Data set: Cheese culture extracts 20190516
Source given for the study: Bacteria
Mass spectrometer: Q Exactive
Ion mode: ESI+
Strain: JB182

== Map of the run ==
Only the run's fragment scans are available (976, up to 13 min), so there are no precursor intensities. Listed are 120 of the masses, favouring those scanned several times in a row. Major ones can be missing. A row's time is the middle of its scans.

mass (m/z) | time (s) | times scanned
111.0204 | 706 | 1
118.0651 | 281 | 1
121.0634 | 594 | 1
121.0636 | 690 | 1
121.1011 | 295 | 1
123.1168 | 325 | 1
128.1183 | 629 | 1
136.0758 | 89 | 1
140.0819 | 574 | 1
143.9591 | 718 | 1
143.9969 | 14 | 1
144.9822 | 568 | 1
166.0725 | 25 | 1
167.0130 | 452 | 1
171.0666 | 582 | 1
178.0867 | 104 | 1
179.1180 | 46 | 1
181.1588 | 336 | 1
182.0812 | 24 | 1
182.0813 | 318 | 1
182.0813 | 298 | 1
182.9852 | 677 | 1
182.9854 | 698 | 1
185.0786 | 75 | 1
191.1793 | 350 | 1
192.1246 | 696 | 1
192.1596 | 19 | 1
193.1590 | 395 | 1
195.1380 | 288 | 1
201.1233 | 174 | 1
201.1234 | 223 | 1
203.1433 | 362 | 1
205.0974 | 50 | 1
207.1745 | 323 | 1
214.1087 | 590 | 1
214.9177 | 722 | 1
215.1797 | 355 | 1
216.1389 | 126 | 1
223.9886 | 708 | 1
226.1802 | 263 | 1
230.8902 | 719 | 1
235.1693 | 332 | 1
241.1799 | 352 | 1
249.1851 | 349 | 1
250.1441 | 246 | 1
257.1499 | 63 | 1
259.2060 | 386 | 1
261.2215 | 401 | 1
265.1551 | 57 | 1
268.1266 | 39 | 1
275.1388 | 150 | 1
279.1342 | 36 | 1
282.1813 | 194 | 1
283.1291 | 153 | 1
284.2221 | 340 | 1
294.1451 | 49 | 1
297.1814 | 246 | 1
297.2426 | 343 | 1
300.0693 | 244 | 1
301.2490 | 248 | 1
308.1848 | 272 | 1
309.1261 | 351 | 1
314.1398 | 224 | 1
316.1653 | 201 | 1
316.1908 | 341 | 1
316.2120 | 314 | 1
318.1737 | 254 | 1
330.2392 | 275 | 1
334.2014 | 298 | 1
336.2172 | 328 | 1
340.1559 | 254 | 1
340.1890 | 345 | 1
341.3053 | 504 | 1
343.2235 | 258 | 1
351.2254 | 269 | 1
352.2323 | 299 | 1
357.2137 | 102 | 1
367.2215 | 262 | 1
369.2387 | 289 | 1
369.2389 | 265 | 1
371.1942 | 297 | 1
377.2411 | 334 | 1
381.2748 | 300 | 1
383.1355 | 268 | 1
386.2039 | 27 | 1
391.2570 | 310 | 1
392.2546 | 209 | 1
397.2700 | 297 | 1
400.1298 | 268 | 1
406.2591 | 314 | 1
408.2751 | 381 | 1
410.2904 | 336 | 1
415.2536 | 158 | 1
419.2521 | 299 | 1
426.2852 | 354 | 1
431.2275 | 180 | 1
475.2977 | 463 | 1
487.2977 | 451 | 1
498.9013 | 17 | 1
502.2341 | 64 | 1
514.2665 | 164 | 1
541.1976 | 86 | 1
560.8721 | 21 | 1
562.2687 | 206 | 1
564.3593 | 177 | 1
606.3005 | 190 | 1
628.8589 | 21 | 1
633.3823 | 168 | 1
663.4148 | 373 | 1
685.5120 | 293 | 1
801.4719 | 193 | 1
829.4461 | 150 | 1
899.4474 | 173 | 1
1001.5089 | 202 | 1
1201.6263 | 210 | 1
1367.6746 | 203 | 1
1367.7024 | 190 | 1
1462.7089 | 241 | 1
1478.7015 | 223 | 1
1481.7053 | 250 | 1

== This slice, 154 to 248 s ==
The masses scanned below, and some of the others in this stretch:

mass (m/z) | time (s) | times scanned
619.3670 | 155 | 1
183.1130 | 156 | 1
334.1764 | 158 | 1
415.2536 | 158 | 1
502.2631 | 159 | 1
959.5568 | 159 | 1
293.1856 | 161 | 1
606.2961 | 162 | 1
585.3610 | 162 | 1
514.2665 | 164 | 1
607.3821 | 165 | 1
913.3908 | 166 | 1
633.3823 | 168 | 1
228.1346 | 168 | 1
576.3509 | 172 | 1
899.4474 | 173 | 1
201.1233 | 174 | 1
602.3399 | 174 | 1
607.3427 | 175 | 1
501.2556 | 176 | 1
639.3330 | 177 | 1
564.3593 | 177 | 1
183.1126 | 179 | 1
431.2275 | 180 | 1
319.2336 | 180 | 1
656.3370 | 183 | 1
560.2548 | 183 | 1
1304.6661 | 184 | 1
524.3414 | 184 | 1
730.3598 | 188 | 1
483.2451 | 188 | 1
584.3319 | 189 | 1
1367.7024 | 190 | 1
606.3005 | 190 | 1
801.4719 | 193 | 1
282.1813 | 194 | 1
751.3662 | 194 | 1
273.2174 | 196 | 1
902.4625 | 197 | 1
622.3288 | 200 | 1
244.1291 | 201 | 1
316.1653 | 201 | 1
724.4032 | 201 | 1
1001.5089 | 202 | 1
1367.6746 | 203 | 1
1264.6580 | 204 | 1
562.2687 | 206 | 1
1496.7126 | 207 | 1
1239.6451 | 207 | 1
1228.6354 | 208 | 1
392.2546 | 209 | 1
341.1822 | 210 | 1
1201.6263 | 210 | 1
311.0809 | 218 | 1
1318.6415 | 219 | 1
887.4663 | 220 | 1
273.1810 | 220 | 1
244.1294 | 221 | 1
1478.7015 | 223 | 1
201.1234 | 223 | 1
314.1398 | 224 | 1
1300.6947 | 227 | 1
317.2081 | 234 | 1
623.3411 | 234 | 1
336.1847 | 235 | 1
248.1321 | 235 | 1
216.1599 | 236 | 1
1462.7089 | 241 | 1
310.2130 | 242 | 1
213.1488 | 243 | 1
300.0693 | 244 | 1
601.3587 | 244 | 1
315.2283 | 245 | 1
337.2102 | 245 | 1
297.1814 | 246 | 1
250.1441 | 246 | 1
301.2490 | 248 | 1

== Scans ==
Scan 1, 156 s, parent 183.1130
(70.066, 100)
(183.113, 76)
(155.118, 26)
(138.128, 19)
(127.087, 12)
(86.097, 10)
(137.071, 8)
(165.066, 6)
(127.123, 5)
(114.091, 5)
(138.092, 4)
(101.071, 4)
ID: Composition C9H15N2O2+; not identified further.
Fragment ions:
70.066: C4H8N+
86.097: C5H12N+ (loss of C4H3NO2)
101.071: C4H9N2O+ (loss of C5H6O)
114.091: C6H12NO+ (loss of C3H3NO)
127.087: C6H11N2O+ (loss of C3H4O)
127.123: C7H15N2+ (loss of C2O2)
137.071: C7H9N2O+ (loss of C2H6O)
138.092: C8H12NO+ (loss of CH3NO)
155.118: C8H15N2O+ (loss of CO)
183.113: precursor

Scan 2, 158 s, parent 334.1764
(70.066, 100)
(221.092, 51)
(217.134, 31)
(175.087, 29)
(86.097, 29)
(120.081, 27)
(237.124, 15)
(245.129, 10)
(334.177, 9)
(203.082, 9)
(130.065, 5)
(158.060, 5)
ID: Tentatively Pro-Phe-Ala, CC(NC(=O)C(Cc1ccccc1)NC(=O)C1CCCN1)C(=O)O or a related isomer (C17H23N3O4, [M+H]+).
Fragment ions:
70.066: C4H8N+
86.097: C5H12N+
120.081: C8H10N+
130.065: C9H8N+
158.060: C10H8NO+
175.087: C10H11N2O+
203.082: C11H11N2O2+
217.134: C13H17N2O+
221.092: C11H13N2O3+
237.124: C12H17N2O3+ (loss of C5H7NO)
245.129: C14H17N2O2+ (loss of C3H7NO2)
334.177: precursor

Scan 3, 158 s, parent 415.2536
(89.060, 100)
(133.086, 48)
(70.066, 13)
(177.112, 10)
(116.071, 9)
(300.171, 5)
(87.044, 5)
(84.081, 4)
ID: Fragments with one fitting formula: 133.086 C6H13O3+, 116.071 C5H10NO2+, 89.060 C4H9O2+, 70.066 C4H8N+. Often a marker: 133.086 (polyethylene glycol unit), 89.060 (polyethylene glycol unit); isomers are possible. No formula scored well. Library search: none.

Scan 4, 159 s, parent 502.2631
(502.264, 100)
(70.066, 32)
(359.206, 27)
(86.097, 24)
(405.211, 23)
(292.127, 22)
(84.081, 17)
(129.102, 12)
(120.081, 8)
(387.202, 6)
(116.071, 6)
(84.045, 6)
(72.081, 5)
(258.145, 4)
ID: Tentatively CCC(C)C(NC(=O)C1CCCN1C(=O)CNC(=O)C1CCCN1)C(=O)N1CCCC1C(=O)O or a related isomer (C23H37N5O6, [M+Na]+). Likely class: Polypeptides.
Possible structures for C23H37N5O6 [M+Na]+ (probability):
CCC(C)C(NC(=O)C1CCCN1C(=O)CNC(=O)C1CCCN1)C(=O)N1CCCC1C(=O)O (43%)
CC(C)CC(NC(=O)C1CCCN1C(=O)CNC(=O)C1CCCN1)C(=O)N1CCCC1C(=O)O (in silico) (4%)
other (53%)
Fragment ions:
70.066: C4H8N+
72.081: C4H10N+
84.045: C4H6NO+
84.081: C5H10N+
86.097: C5H12N+
116.071: C5H10NO2+
120.081: C8H10N+
129.102: C6H13N2O+
258.145: C11H20N3O4+
292.127: C12H19N3NaO4+
359.206: C17H28N4NaO3+
387.202: C18H28N4NaO4+
405.211: C18H30N4NaO5+ (loss of C5H7NO)
502.264: precursor

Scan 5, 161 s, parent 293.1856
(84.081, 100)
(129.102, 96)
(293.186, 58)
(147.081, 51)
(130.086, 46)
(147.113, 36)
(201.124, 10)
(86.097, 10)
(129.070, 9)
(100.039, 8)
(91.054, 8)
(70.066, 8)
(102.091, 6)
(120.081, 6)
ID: Tentatively 6-amino-2-(4-phenylbutanoylamino)hexanoic acid, NCCCCC(NC(=O)CCCc1ccccc1)C(=O)O (C16H24N2O3, [M+H]+).
Possible structures for C16H24N2O3 [M+H]+ (probability):
6-amino-2-(4-phenylbutanoylamino)hexanoic acid, NCCCCC(NC(=O)CCCc1ccccc1)C(=O)O (67%)
other (33%)
Fragment ions:
70.066: C4H8N+
84.081: C5H10N+
86.097: C5H12N+
91.054: C7H7+
100.039: C4H6NO2+
102.091: C5H12NO+
120.081: C8H10N+
129.070: C10H9+
129.102: C6H13N2O+
130.086: C6H12NO2+
147.081: C10H11O+
147.113: C6H15N2O2+
201.124: C9H17N2O3+ (loss of C7H8)
293.186: precursor

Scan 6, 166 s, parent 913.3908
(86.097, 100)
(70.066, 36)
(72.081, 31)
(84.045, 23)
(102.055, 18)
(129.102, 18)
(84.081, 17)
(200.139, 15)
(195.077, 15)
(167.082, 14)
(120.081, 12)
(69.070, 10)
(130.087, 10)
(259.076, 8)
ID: Fragments with one fitting formula: 167.082 C8H11N2O2+, 130.087 C6H12NO2+, 129.102 C6H13N2O+, 120.081 C8H10N+, 102.055 C4H8NO2+, 86.097 C5H12N+, 84.081 C5H10N+, 84.045 C4H6NO+, 72.081 C4H10N+, 70.066 C4H8N+, 69.070 C5H9+. Often a marker: 86.097 (leucine or isoleucine immonium), 84.081 (lysine or pipecolate immonium), 84.045 (glutamate or glutamine fragment); isomers are possible. No formula scored well. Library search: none.

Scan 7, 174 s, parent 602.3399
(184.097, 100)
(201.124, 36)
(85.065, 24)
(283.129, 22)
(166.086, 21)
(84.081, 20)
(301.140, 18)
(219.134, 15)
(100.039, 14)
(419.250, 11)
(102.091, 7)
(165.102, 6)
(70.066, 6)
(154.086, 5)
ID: Tentatively O=C1CCC(=O)N(O)CCCCCNC(=O)CCC(=O)N(O)CCCCCOC(=O)CCC(=O)N(O)CCCCCN1 or a related isomer (C27H47N5O10, [M+H]+).
Possible structures for C27H47N5O10 [M+H]+ (probability):
O=C1CCC(=O)N(O)CCCCCNC(=O)CCC(=O)N(O)CCCCCOC(=O)CCC(=O)N(O)CCCCCN1 (28%)
other (72%)
Fragment ions:
70.066: C4H8N+
84.081: C5H10N+
85.065: C5H9O+
100.039: C4H6NO2+
102.091: C5H12NO+
154.086: C8H12NO2+
165.102: C9H13N2O+
166.086: C9H12NO2+
184.097: C9H14NO3+
201.124: C9H17N2O3+
219.134: C9H19N2O4+
283.129: C13H19N2O5+
301.140: C13H21N2O6+
419.250: C18H35N4O7+

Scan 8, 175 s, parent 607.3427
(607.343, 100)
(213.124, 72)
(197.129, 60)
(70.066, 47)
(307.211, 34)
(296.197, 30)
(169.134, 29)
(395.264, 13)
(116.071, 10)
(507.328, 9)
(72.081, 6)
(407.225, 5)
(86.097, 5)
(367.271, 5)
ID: C27H48N6NaO8+; most likely C27H48N6O8 as [M+Na]+. No structure assigned. Likely class: Macrolactams. This ion alone may not settle the call.
Fragment ions:
70.066: C4H8N+
72.081: C4H10N+
86.097: C5H12N+
116.071: C5H10NO2+
169.134: C9H17N2O+
197.129: C10H17N2O2+
213.124: C10H17N2O3+
296.197: C15H26N3O3+
307.211: C14H28N4NaO2+
407.225: C15H31N6O7+
607.343: precursor

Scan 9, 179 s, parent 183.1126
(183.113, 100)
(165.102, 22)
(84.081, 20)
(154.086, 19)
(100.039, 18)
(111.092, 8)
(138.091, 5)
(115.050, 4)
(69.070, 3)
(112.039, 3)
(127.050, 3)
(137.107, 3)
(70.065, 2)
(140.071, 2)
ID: Composition C9H15N2O2+; not identified further.
Fragment ions:
69.070: C5H9+
70.065: C4H8N+
84.081: C5H10N+ (loss of C4H5NO2)
100.039: C4H6NO2+ (loss of C5H9N)
111.092: C6H11N2+ (loss of C3H4O2)
112.039: C5H6NO2+ (loss of C4H9N)
115.050: C4H7N2O2+ (loss of C5H8)
127.050: C5H7N2O2+ (loss of C4H8)
137.107: C8H13N2+ (loss of CH2O2)
138.091: C8H12NO+ (loss of CH3NO)
140.071: C7H10NO2+ (loss of C2H5N)
154.086: C8H12NO2+ (loss of CH3N)
165.102: C9H13N2O+ (loss of H2O)
183.113: precursor

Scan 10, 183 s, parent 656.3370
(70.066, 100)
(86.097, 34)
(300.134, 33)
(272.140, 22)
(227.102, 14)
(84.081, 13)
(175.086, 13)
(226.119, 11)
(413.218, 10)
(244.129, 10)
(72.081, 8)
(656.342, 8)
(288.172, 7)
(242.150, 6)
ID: Fragments with one fitting formula: 86.097 C5H12N+, 84.081 C5H10N+, 72.081 C4H10N+, 70.066 C4H8N+. Often a marker: 86.097 (leucine or isoleucine immonium), 70.066 (proline immonium); isomers are possible. No formula scored well. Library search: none.

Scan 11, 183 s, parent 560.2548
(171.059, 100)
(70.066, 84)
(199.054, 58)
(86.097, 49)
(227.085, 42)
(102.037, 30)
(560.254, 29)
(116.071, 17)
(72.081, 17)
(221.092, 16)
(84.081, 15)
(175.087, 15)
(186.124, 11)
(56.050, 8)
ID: Fragments with one fitting formula: 116.071 C5H10NO2+, 86.097 C5H12N+, 84.081 C5H10N+, 72.081 C4H10N+, 70.066 C4H8N+, 56.050 C3H6N+. Often a marker: 86.097 (leucine or isoleucine immonium), 84.081 (lysine or pipecolate immonium), 70.066 (proline immonium); isomers are possible. No formula scored well. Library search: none.

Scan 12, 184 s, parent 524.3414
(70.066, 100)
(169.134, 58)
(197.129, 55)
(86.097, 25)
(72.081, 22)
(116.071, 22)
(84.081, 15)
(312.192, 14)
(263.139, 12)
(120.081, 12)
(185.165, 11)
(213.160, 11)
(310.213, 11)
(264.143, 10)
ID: Fragments with one fitting formula: 169.134 C9H17N2O+, 120.081 C8H10N+, 116.071 C5H10NO2+, 86.097 C5H12N+, 84.081 C5H10N+, 72.081 C4H10N+, 70.066 C4H8N+. Often a marker: 86.097 (leucine or isoleucine immonium), 70.066 (proline immonium); isomers are possible. No formula scored well. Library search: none.

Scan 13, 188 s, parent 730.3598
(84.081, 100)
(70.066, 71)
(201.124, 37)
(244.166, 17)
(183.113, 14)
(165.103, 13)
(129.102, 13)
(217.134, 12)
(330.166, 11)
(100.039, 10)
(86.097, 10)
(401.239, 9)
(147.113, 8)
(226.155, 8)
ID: C35H52N7O8S+; most likely C35H51N7O8S as [M+H]+. No structure assigned. A better scan would help confirm this.
Fragment ions:
70.066: C4H8N+
84.081: C5H10N+
86.097: C5H12N+
100.039: C4H6NO2+
129.102: C6H13N2O+
147.113: C6H15N2O2+
165.103: C9H13N2O+
183.113: C9H15N2O2+
201.124: C9H17N2O3+
217.134: C13H17N2O+
226.155: C11H20N3O2+
244.166: C11H22N3O3+
330.166: C14H24N3O6+

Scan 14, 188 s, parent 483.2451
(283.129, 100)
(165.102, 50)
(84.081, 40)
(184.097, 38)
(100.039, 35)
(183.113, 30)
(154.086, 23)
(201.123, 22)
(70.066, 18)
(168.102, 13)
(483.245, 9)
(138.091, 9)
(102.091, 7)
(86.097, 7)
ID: Ion formula probably C22H35N4O8+.
Fragment ions:
70.066: C4H8N+
84.081: C5H10N+
86.097: C5H12N+
100.039: C4H6NO2+
102.091: C5H12NO+
138.091: C8H12NO+
154.086: C8H12NO2+
165.102: C9H13N2O+
168.102: C9H14NO2+
183.113: C9H15N2O2+
184.097: C9H14NO3+
201.123: C9H17N2O3+
283.129: C13H19N2O5+
483.245: precursor

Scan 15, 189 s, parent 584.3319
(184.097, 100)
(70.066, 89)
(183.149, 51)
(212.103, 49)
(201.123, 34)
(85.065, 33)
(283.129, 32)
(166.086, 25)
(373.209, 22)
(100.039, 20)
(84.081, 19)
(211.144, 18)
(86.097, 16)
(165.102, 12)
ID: Fragments with one fitting formula: 166.086 C9H12NO2+, 165.102 C9H13N2O+, 100.039 C4H6NO2+, 86.097 C5H12N+, 85.065 C5H9O+, 84.081 C5H10N+, 70.066 C4H8N+. Often a marker: 84.081 (lysine or pipecolate immonium), 70.066 (proline immonium); isomers are possible. No formula scored well. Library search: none.

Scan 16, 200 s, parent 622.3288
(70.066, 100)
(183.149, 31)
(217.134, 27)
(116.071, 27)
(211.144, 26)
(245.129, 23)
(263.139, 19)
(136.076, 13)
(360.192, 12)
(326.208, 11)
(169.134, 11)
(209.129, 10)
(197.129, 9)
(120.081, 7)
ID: Fragments with one fitting formula: 169.134 C9H17N2O+, 136.076 C8H10NO+, 120.081 C8H10N+, 116.071 C5H10NO2+, 70.066 C4H8N+. Often a marker: 70.066 (proline immonium); isomers are possible. No formula scored well. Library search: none.

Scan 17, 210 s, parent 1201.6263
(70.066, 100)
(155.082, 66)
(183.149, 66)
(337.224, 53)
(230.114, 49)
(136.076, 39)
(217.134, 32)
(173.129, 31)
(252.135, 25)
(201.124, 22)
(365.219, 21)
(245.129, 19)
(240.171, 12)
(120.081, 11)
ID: Tentatively CCC(C)C(NC(=O)C1CCCN1C(=O)CNC(=O)C1CCCN1C(=O)C(Cc1ccccc1)NC(=O)C1CCCN1C(=O)C(N)Cc1ccc(O)cc1)C(=O)N1CCCC1C(=O)NC(CC(N)=O)C(=O)NC(CO)C(=O)NC(CC(C)C)C(=O)O or a related isomer (C59H84N12O15, [M+H]+).
Fragment ions:
70.066: C4H8N+
120.081: C8H10N+
136.076: C8H10NO+
155.082: C7H11N2O2+
173.129: C8H17N2O2+
183.149: C10H19N2O+
201.124: C9H17N2O3+
217.134: C13H17N2O+
230.114: C9H16N3O4+
240.171: C12H22N3O2+
245.129: C14H17N2O2+
252.135: C12H18N3O3+
337.224: C17H29N4O3+
365.219: C18H29N4O4+

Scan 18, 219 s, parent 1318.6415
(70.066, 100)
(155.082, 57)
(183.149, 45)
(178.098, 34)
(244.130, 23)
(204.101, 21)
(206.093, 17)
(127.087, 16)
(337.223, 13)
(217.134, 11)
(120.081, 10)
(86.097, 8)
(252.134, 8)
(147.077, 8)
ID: Fragments with one fitting formula: 155.082 C7H11N2O2+, 147.077 C5H11N2O3+, 127.087 C6H11N2O+, 120.081 C8H10N+, 86.097 C5H12N+, 70.066 C4H8N+. Often a marker: 70.066 (proline immonium); isomers are possible. No formula scored well. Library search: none.

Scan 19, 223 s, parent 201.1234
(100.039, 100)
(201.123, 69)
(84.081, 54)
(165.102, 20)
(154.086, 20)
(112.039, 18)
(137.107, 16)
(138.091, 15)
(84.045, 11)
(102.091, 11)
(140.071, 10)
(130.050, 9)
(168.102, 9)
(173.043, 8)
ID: Composition C9H17N2O3+; not identified further.
Fragment ions:
84.045: C4H6NO+
84.081: C5H10N+
100.039: C4H6NO2+
102.091: C5H12NO+ (loss of C4H5NO2)
112.039: C5H6NO2+ (loss of C4H11NO)
130.050: C5H8NO3+ (loss of C4H9N)
137.107: C8H13N2+ (loss of CH2O2 + H2O)
138.091: C8H12NO+ (loss of CH5NO2)
140.071: C7H10NO2+ (loss of C2H7NO)
154.086: C8H12NO2+ (loss of CH5NO)
165.102: C9H13N2O+ (loss of 2 H2O)
201.123: precursor

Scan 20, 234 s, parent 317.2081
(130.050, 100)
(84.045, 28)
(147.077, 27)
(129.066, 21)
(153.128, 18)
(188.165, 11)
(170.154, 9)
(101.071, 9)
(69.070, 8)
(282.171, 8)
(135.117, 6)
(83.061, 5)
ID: C15H29N2O5+; most likely C15H28N2O5 as [M+H]+. No structure assigned. Likely class: Carboxylic acids and derivatives.
Possible structures for C15H28N2O5 [M+H]+ (probability):
3-hydroxydecanoyl glutamine, CCCCCCCC(O)CC(=O)NC(CCC(N)=O)C(=O)O (in silico) (12%)
NC(=O)CCC(NC(=O)CCCCCCCCCO)C(=O)O (in silico) (3%)
other (85%)
Fragment ions:
69.070: C5H9+
83.061: C4H7N2+
84.045: C4H6NO+
101.071: C4H9N2O+
129.066: C5H9N2O2+
130.050: C5H8NO3+
135.117: C10H15+
147.077: C5H11N2O3+
153.128: C10H17O+
170.154: C10H20NO+
188.165: C10H22NO2+
282.171: C15H24NO4+ (loss of H2O + NH3)

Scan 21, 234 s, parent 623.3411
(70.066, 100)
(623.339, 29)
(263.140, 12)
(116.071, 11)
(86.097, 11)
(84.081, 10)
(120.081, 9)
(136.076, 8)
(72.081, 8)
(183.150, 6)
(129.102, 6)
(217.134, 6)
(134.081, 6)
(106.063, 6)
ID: Fragments with one fitting formula: 136.076 C8H10NO+, 134.081 C5H12NO3+, 129.102 C6H13N2O+, 120.081 C8H10N+, 116.071 C5H10NO2+, 86.097 C5H12N+, 84.081 C5H10N+, 72.081 C4H10N+, 70.066 C4H8N+. Often a marker: 70.066 (proline immonium); isomers are possible. No formula scored well. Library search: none.

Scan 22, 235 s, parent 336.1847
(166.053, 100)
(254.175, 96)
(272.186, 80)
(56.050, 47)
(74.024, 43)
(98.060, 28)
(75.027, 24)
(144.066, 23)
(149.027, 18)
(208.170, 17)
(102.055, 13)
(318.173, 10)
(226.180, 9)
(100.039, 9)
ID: C15H30NO5S+; most likely C15H29NO5S as [M+H]+. No structure assigned. Likely class: Carboxylic acids and derivatives.
Possible structures for C15H29NO5S [M+H]+ (probability):
CCCCCCCC(O)CC(=O)NC(CCS(C)=O)C(=O)O (in silico) (21%)
other (79%)
Fragment ions:
56.050: C3H6N+
74.024: C2H4NO2+
75.027: C3H7S+
98.060: C5H8NO+
100.039: C4H6NO2+
102.055: C4H8NO2+
144.066: C6H10NO3+
149.027: C5H9O3S+
166.053: C5H12NO3S+
208.170: C13H22NO+
226.180: C13H24NO2+
254.175: C14H24NO3+
272.186: C14H26NO4+ (loss of CH4OS)
318.173: C15H28NO4S+ (loss of H2O)

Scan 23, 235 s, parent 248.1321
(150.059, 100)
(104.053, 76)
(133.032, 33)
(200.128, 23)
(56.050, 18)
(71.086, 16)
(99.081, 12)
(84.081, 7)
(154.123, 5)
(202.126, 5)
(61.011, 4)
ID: [M+H]+, C11H21NO3S, CCCCCC(=O)NC(CCSC)C(=O)O, Met-C6:0 [level 2].
Fragment ions:
56.050: C3H6N+
61.011: C2H5S+
71.086: C5H11+
84.081: C5H10N+
99.081: C6H11O+
104.053: C4H10NS+
133.032: C5H9O2S+
150.059: C5H12NO2S+ (loss of C6H10O)
154.123: C9H16NO+ (loss of C2H6O2S)
200.128: C10H18NO3+ (loss of CH4S)
202.126: C10H20NOS+ (loss of CH2O2)

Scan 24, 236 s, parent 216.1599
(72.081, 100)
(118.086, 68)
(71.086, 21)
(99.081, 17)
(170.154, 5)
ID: C11H22NO3+; most likely C11H21NO3 as [M+H]+. No structure assigned. Likely class: Carboxylic acids and derivatives.
Fragment ions:
71.086: C5H11+
72.081: C4H10N+
99.081: C6H11O+
118.086: C5H12NO2+ (loss of C6H10O)
170.154: C10H20NO+ (loss of CH2O2)

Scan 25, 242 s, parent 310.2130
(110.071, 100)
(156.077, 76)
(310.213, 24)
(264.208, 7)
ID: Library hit: C10:0 N-Acyl Histidine; C16H27N3O3; [M+H]+; C(CCCCCC)CCC(=O)NC(Cc1c[nH]cn1)C(=O)O.
Fragment ions:
110.071: C5H8N3+ histidine immonium
156.077: C6H10N3O2+
264.208: C15H26N3O+ (loss of CH2O2)
310.213: precursor

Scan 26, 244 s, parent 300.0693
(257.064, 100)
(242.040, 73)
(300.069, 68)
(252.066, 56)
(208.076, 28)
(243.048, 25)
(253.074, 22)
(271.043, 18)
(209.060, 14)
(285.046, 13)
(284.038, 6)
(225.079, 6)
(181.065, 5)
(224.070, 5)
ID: Composition C16H14NO3S+; not identified further.
Fragment ions:
181.065: C13H9O+
208.076: C14H10NO+ (loss of C2H4O2S)
209.060: C14H9O2+ (loss of C2H5NOS)
224.070: C14H10NO2+ (loss of C2H4OS)
242.040: C14H10O2S+•
243.048: C14H11O2S+ (loss of C2H3NO)
252.066: C15H10NO3+ (loss of CH4S)
253.074: C15H11NO3+•
257.064: C15H13O2S+ (loss of HNCO)
271.043: C15H11O3S+ (loss of CH3N)
284.038: C15H10NO3S+ (loss of CH4)
285.046: C15H11NO3S+•
300.069: precursor

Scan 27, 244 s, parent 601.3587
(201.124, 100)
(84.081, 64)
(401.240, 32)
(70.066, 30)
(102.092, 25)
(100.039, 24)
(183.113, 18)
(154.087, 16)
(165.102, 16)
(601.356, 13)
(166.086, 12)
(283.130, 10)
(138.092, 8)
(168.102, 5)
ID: Tentatively deferrioxamine E, O=C1CCC(O)=NCCCCCN(O)C(=O)CCC(O)=NCCCCCN(O)C(=O)CCC(O)=NCCCCCN1O (C27H48N6O9, [M+H]+). Likely class: Macrolactams.
Possible structures for C27H48N6O9 [M+H]+ (probability):
deferrioxamine E, O=C1CCC(O)=NCCCCCN(O)C(=O)CCC(O)=NCCCCCN(O)C(=O)CCC(O)=NCCCCCN1O (62%)
other (38%)
Fragment ions:
70.066: C4H8N+
84.081: C5H10N+
100.039: C4H6NO2+
102.092: C5H12NO+
138.092: C8H12NO+
154.087: C8H12NO2+
165.102: C9H13N2O+
166.086: C9H12NO2+
168.102: C9H14NO2+
183.113: C9H15N2O2+
201.124: C9H17N2O3+
401.240: C18H33N4O6+
601.356: precursor

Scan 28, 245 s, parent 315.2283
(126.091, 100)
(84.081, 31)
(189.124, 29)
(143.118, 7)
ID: C16H31N2O4+; most likely C16H30N2O4 as [M+H]+. No structure assigned. Likely class: Carboxylic acids and derivatives.
Possible structures for C16H30N2O4 [M+H]+ (probability):
CCCCCCCC(=O)NC(CCCCNC(C)=O)C(=O)O (in silico) (20%)
CCCCCCCC(=O)NCCCCC(NC(C)=O)C(=O)O (in silico) (4%)
other (76%)
Fragment ions:
84.081: C5H10N+
126.091: C7H12NO+
143.118: C7H15N2O+
189.124: C8H17N2O3+

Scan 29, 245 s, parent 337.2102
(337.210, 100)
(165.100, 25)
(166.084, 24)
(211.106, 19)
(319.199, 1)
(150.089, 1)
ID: Appears at about the same time as scan 28, and together they fit one molecule, C16H30N2O4, as [M+H]+ there and [M+Na]+ here. The ion is then C16H30N2NaO4+.
Possible structures for C16H30N2O4 [M+Na]+ (probability):
CCCCCCCC(=O)NC(CCCCNC(C)=O)C(=O)O (in silico) (21%)
other (79%)
Fragment ions:
150.089: C7H13NNaO+
165.100: C7H14N2NaO+
166.084: C7H13NNaO2+
211.106: C8H16N2NaO3+
319.199: C16H28N2NaO3+ (loss of H2O)
337.210: precursor

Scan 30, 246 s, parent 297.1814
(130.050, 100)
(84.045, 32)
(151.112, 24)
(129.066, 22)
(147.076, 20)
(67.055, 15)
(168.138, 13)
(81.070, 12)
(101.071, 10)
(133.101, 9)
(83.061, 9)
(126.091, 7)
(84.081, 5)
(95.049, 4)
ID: C15H25N2O4+; most likely C15H24N2O4 as [M+H]+. No structure assigned.
Fragment ions:
67.055: C5H7+
81.070: C6H9+
83.061: C4H7N2+
84.045: C4H6NO+
84.081: C5H10N+
95.049: C6H7O+
101.071: C4H9N2O+
126.091: C7H12NO+
129.066: C5H9N2O2+
130.050: C5H8NO3+
133.101: C10H13+
147.076: C5H11N2O3+
151.112: C10H15O+
168.138: C10H18NO+

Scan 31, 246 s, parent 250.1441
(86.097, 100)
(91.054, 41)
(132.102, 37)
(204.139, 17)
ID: Composition C14H20NO3+; not identified further. Likely class: Carboxylic acids and derivatives.
Fragment ions:
86.097: C5H12N+
91.054: C7H7+
132.102: C6H14NO2+
204.139: C13H18NO+ (loss of CH2O2)

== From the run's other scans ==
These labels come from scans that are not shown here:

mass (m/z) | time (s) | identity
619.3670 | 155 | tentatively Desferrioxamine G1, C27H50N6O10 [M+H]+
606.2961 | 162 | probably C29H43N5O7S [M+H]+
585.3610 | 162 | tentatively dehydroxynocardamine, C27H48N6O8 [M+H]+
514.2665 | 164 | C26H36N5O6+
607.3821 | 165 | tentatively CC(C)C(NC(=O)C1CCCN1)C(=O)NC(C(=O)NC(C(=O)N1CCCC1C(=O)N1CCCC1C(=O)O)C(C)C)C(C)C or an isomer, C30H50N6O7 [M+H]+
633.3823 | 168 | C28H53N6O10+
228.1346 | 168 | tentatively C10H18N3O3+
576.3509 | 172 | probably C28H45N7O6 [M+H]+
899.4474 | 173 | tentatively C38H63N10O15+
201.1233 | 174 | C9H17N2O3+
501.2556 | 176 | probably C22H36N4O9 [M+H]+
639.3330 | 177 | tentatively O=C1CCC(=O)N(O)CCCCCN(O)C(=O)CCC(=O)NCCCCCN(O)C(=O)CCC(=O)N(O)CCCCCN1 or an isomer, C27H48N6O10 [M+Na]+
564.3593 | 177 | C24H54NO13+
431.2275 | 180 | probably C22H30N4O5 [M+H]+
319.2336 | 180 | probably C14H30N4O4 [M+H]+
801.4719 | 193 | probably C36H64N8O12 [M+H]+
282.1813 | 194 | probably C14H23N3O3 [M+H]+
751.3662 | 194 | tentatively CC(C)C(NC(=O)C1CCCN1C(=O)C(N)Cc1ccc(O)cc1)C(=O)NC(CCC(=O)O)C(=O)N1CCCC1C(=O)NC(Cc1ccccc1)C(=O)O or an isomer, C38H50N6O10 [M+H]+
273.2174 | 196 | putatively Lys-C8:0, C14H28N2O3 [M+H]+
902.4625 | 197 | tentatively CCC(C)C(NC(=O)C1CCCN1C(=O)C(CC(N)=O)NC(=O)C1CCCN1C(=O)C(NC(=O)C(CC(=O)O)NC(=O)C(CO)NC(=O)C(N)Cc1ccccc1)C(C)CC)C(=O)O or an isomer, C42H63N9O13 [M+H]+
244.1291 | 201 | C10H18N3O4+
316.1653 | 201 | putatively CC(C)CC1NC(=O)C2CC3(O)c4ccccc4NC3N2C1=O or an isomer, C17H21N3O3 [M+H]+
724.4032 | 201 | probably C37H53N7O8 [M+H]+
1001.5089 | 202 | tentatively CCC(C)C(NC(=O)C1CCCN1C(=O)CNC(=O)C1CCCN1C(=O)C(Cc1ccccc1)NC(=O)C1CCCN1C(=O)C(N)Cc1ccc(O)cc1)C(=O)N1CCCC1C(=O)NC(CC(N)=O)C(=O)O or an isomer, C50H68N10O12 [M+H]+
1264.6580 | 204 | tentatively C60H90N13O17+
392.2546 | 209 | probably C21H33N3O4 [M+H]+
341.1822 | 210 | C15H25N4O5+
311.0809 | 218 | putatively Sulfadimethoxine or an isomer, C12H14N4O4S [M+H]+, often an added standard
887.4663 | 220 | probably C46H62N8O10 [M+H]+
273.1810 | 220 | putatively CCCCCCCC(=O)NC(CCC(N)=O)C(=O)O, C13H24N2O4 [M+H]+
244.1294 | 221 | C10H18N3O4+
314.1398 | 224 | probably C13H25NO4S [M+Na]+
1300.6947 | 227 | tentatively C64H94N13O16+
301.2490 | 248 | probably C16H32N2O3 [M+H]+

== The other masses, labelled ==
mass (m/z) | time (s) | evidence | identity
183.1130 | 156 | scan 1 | C9H15N2O2+
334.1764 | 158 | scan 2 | tentatively Pro-Phe-Ala or an isomer, C17H23N3O4 [M+H]+
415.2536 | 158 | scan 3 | unlabelled
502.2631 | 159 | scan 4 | tentatively CCC(C)C(NC(=O)C1CCCN1C(=O)CNC(=O)C1CCCN1)C(=O)N1CCCC1C(=O)O or an isomer, C23H37N5O6 [M+Na]+
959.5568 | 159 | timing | probably [2M+H]+ of the molecule that gives 502.2631 (C23H37N5O6)
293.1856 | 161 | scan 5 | tentatively 6-amino-2-(4-phenylbutanoylamino)hexanoic acid, C16H24N2O3 [M+H]+
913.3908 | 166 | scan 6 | unlabelled
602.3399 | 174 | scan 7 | tentatively O=C1CCC(=O)N(O)CCCCCNC(=O)CCC(=O)N(O)CCCCCOC(=O)CCC(=O)N(O)CCCCCN1 or an isomer, C27H47N5O10 [M+H]+
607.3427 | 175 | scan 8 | probably C27H48N6O8 [M+Na]+
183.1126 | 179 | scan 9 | C9H15N2O2+
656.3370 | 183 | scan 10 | unlabelled
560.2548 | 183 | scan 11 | unlabelled
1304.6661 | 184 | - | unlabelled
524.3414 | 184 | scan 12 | unlabelled
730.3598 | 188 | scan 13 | probably C35H51N7O8S [M+H]+
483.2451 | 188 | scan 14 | tentatively C22H35N4O8+
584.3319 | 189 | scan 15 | unlabelled
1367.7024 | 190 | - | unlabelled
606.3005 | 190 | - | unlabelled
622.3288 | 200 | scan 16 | unlabelled
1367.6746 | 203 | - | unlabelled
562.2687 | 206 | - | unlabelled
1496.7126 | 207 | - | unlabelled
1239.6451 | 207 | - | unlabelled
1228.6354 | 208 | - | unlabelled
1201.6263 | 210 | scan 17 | tentatively CCC(C)C(NC(=O)C1CCCN1C(=O)CNC(=O)C1CCCN1C(=O)C(Cc1ccccc1)NC(=O)C1CCCN1C(=O)C(N)Cc1ccc(O)cc1)C(=O)N1CCCC1C(=O)NC(CC(N)=O)C(=O)NC(CO)C(=O)NC(CC(C)C)C(=O)O or an isomer, C59H84N12O15 [M+H]+
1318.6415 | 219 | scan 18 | unlabelled
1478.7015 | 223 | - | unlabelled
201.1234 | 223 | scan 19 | C9H17N2O3+
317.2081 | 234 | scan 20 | probably C15H28N2O5 [M+H]+
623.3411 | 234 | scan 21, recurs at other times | unlabelled (perhaps background, or a peak's tail)
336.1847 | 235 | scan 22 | probably C15H29NO5S [M+H]+
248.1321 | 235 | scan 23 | putatively Met-C6:0, C11H21NO3S [M+H]+
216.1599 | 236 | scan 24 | probably C11H21NO3 [M+H]+
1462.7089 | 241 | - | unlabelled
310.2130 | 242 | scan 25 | putatively C10:0 N-Acyl Histidine, C16H27N3O3 [M+H]+
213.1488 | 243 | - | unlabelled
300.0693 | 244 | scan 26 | C16H14NO3S+
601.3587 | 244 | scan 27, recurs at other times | tentatively deferrioxamine E, C27H48N6O9 [M+H]+ (perhaps background, or a peak's tail)
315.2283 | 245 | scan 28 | probably C16H30N2O4 [M+H]+
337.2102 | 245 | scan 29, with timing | probably [M+Na]+ of the molecule that gives 315.2283 (C16H30N2O4)
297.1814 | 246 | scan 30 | probably C15H24N2O4 [M+H]+
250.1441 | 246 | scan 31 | C14H20NO3+

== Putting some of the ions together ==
- At 159 s, 2 masses probably come from one molecule, tentatively CCC(C)C(NC(=O)C1CCCN1C(=O)CNC(=O)C1CCCN1)C(=O)N1CCCC1C(=O)O or an isomer (C23H37N5O6): 502.2631 [M+Na]+ and 959.5568 [2M+H]+.
- At 245 s, 2 masses probably come from one molecule, C16H30N2O4: 315.2283 [M+H]+ and 337.2102 [M+Na]+.